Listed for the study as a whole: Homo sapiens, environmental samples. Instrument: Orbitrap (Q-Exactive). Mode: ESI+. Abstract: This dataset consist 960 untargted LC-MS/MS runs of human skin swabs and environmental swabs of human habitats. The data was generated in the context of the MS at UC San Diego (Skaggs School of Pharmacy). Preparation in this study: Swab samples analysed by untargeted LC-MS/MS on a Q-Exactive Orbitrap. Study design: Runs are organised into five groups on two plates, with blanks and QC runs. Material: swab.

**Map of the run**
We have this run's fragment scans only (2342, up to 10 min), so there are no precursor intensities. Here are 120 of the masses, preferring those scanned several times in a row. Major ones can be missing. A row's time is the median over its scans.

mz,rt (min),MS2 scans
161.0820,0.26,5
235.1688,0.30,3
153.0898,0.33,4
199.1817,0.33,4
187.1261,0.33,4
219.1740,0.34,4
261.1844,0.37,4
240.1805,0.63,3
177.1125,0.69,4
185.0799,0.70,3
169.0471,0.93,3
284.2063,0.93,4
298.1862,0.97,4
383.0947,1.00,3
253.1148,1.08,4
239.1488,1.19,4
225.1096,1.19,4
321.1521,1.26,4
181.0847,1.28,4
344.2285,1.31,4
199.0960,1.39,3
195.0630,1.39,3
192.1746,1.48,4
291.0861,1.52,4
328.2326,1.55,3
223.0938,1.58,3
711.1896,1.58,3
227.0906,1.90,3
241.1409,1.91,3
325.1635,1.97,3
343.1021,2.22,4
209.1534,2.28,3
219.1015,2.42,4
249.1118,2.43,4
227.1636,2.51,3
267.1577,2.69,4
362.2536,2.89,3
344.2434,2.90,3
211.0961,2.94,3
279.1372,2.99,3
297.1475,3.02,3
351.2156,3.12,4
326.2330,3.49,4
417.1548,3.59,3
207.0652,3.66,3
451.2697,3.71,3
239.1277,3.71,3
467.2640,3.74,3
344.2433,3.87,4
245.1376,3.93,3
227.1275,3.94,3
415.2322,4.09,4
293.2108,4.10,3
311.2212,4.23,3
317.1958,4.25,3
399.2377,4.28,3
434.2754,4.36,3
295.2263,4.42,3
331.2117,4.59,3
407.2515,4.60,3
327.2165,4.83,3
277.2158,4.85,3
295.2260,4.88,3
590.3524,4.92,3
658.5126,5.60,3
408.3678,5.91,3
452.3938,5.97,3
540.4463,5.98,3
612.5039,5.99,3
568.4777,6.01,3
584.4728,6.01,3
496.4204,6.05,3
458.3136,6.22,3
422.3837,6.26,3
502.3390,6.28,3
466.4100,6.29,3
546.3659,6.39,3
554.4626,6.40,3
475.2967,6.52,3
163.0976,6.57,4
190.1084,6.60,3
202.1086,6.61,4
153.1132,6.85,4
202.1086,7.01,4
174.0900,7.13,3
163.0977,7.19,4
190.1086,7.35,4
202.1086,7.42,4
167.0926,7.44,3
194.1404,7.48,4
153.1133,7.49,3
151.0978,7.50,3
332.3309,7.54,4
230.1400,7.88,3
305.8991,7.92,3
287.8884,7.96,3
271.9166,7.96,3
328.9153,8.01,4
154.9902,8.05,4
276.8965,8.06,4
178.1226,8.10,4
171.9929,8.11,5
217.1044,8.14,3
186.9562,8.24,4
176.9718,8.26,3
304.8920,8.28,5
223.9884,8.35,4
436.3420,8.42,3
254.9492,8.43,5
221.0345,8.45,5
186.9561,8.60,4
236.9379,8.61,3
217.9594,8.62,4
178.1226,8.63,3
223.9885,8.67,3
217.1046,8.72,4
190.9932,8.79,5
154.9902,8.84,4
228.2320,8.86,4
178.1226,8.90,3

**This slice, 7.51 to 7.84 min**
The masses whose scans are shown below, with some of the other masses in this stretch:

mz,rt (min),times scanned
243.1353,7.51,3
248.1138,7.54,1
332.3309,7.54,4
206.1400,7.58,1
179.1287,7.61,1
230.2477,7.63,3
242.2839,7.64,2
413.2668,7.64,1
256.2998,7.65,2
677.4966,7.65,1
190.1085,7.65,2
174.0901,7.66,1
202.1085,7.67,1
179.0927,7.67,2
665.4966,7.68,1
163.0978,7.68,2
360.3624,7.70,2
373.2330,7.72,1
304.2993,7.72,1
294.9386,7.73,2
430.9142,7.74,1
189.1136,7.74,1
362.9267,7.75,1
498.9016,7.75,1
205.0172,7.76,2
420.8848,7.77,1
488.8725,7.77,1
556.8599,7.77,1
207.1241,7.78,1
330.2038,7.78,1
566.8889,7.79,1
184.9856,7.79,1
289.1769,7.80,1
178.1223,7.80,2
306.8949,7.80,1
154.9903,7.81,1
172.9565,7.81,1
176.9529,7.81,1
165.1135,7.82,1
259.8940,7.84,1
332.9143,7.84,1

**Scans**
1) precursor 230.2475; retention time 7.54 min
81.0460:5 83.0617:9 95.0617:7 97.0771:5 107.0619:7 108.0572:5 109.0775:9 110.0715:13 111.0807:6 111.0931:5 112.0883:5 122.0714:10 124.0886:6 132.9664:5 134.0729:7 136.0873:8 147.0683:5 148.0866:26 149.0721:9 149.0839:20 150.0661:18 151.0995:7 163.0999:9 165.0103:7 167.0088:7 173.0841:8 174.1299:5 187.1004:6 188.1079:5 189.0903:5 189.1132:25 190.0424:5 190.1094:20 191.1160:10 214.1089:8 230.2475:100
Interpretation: Ion formula probably C14H32NO+. A better scan would help confirm this.

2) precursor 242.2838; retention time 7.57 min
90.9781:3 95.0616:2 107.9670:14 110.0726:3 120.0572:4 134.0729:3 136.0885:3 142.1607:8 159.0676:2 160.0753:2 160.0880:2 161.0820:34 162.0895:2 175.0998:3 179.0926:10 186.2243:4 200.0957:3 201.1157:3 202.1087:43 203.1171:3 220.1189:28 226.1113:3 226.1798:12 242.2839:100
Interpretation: Ion formula probably C16H36N+. Some main peaks are unassigned, so the spectrum may be mixed.

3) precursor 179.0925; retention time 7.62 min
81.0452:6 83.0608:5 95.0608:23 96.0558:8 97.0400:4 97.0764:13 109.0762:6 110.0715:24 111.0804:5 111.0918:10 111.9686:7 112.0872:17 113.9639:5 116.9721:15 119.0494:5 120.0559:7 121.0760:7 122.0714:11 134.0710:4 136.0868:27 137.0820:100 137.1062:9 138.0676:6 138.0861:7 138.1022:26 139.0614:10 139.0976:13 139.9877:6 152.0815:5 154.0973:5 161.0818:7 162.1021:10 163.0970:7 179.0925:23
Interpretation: Ion formula probably C8H11N4O+. Estimated probability 0.88.
Annotated peaks:
m/z 81.0452 C4H5N2+
m/z 83.0608 C4H7N2+
m/z 95.0608 C5H7N2+
m/z 96.0558 C4H6N3+
m/z 97.0400 C4H5N2O+
m/z 97.0764 C5H9N2+
m/z 109.0762 C6H9N2+
m/z 110.0715 C5H8N3+
m/z 111.0918 C6H11N2+
m/z 112.0872 C5H10N3+
m/z 120.0559 C6H6N3+
m/z 121.0760 C7H9N2+
m/z 122.0714 C6H8N3+
m/z 134.0710 C7H8N3+
m/z 136.0868 C7H10N3+
m/z 137.0820 C6H9N4+
m/z 139.0614 C5H7N4O+
m/z 152.0815 C7H10N3O+
m/z 161.0818 C8H9N4+
m/z 179.0925 C8H11N4O+ precursor

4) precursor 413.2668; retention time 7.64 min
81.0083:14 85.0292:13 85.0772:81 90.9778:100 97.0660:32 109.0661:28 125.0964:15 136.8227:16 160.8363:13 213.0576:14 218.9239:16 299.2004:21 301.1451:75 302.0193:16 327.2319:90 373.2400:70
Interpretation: Small ions: 85.0292 C4H5O2+.

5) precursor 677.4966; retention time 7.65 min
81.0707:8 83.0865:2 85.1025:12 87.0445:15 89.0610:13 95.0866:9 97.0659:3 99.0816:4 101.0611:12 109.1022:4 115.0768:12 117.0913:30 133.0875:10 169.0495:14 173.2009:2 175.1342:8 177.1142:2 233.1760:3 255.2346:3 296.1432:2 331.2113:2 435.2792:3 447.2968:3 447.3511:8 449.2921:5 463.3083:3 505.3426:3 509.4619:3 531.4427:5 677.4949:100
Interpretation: Small ions: 173.2009 C10H25N2+, 117.0913 C6H13O2+, 87.0445 C4H7O2+.

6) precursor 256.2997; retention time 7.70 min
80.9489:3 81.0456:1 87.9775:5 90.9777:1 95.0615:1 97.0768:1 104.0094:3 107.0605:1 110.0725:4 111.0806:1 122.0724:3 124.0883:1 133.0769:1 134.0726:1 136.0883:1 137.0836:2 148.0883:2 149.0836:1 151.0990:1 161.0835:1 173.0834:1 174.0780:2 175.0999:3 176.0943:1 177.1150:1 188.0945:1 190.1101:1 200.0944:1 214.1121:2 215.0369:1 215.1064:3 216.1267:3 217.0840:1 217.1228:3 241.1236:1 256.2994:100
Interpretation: Unknown.

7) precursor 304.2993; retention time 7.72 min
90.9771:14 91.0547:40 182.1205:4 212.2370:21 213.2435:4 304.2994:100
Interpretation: [M]+ of C21H38N; probably Benzododecinium, CCCCCCCCCCCC[N+](C)(C)Cc1ccccc1 or a near isomer. Estimated probability 0.90. Likely class: Benzene and substituted derivatives. A better scan would help confirm this.
Annotated peaks:
m/z 91.0547 C7H7+
m/z 212.2370 C14H30N+
m/z 304.2994 C21H38N+ precursor

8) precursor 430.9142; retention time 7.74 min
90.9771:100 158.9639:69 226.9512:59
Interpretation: Reads as salt cluster ion. Estimated probability 0.84.

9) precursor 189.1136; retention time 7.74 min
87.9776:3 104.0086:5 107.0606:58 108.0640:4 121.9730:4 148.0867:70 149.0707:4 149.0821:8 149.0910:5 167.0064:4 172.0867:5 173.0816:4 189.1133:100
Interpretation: Ion formula probably C10H13N4+. Estimated probability 0.88.
Annotated peaks:
m/z 107.0606 C6H7N2+
m/z 148.0867 C8H10N3+
m/z 149.0821 C7H9N4+
m/z 172.0867 C10H10N3+
m/z 173.0816 C9H9N4+
m/z 189.1133 C10H13N4+ precursor

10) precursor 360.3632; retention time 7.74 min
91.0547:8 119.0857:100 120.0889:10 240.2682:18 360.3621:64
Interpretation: Composition C25H46N+; not identified further. Estimated probability 0.99. Likely class: Benzene and substituted derivatives.
Annotated peaks:
m/z 91.0547 C7H7+
m/z 119.0857 C9H11+
m/z 240.2682 C16H34N+
m/z 360.3621 C25H46N+ precursor

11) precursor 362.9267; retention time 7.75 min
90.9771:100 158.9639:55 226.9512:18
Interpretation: Reads as salt cluster ion. Estimated probability 0.94.

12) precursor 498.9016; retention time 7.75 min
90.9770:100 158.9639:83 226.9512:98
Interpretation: Reads as salt cluster ion. Estimated probability 0.96.

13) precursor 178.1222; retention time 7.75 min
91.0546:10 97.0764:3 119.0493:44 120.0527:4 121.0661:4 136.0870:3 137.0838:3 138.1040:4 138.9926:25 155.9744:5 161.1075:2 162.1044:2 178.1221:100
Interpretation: Composition C11H16NO+; not identified further. Estimated probability 0.94.
Annotated peaks:
m/z 91.0546 C7H7+
m/z 119.0493 C8H7O+
m/z 178.1221 C11H16NO+ precursor

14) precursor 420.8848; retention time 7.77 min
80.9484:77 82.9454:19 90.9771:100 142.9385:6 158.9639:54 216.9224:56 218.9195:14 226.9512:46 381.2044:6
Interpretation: Reads as inorganic or metal-containing ion. Estimated probability 0.80.

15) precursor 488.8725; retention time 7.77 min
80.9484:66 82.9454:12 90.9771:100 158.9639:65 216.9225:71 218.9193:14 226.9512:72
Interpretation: Reads as inorganic or metal-containing ion. Estimated probability 0.80.

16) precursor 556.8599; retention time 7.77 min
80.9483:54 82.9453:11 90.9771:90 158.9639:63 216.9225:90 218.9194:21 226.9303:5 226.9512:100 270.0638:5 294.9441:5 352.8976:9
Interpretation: Reads as inorganic or metal-containing ion. Estimated probability 0.80.

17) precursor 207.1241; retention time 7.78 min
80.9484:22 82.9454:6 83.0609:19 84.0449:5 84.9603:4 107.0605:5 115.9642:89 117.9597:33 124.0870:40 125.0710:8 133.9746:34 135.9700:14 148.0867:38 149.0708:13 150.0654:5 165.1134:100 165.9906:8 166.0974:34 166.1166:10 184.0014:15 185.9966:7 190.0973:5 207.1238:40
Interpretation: Composition C10H15N4O+; not identified further. Estimated probability 0.95.
Annotated peaks:
m/z 83.0609 C4H7N2+
m/z 84.0449 C4H6NO+
m/z 107.0605 C6H7N2+
m/z 124.0870 C6H10N3+
m/z 125.0710 C6H9N2O+
m/z 148.0867 C8H10N3+
m/z 149.0708 C8H9N2O+
m/z 165.1134 C8H13N4+
m/z 166.0974 C8H12N3O+
m/z 190.0973 C10H12N3O+
m/z 207.1238 C10H15N4O+ precursor

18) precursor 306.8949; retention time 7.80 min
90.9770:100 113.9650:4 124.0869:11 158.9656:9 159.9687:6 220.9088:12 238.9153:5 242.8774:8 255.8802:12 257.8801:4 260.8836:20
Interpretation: Reads as inorganic or metal-containing ion. Estimated probability 0.80.

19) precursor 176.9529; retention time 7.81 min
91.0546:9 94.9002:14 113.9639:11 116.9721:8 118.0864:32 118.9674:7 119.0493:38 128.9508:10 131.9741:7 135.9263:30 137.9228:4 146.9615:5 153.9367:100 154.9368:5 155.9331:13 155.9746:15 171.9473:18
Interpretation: Reads as inorganic or metal-containing ion. Estimated probability 0.80.

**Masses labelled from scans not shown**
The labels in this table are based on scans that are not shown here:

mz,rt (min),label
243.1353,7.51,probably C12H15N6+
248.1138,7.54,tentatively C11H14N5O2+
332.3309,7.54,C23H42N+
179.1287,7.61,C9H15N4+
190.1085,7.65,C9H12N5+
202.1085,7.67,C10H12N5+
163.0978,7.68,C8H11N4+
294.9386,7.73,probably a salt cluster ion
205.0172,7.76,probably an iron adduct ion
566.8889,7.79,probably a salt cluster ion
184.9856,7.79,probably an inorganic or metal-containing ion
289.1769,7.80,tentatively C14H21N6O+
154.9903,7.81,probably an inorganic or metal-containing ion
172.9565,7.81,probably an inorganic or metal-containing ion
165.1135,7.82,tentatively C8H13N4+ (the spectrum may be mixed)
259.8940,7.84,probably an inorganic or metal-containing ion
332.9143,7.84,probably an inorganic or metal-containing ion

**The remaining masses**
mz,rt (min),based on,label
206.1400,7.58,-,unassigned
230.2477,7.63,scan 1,tentatively C14H32NO+
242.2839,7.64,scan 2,tentatively C16H36N+ (the spectrum may be mixed)
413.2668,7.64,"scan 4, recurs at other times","unassigned (perhaps background, or a peak's tail)"
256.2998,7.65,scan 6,unassigned
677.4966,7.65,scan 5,unassigned
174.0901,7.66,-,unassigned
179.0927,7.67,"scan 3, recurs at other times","tentatively C8H11N4O+ (perhaps background, or a peak's tail)"
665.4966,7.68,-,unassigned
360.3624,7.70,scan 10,C25H46N+
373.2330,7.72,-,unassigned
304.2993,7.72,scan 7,"likely Benzododecinium or an isomer, C21H38N [M]+, usually a lab contaminant"
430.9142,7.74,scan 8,probably a salt cluster ion
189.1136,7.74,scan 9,tentatively C10H13N4+
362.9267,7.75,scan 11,probably a salt cluster ion
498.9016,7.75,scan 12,probably a salt cluster ion
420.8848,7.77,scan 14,probably an inorganic or metal-containing ion
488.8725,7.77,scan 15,probably an inorganic or metal-containing ion
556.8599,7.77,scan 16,probably an inorganic or metal-containing ion
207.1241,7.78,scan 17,C10H15N4O+
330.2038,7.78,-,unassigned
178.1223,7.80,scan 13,C11H16NO+
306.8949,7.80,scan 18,probably an inorganic or metal-containing ion
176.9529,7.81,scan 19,probably an inorganic or metal-containing ion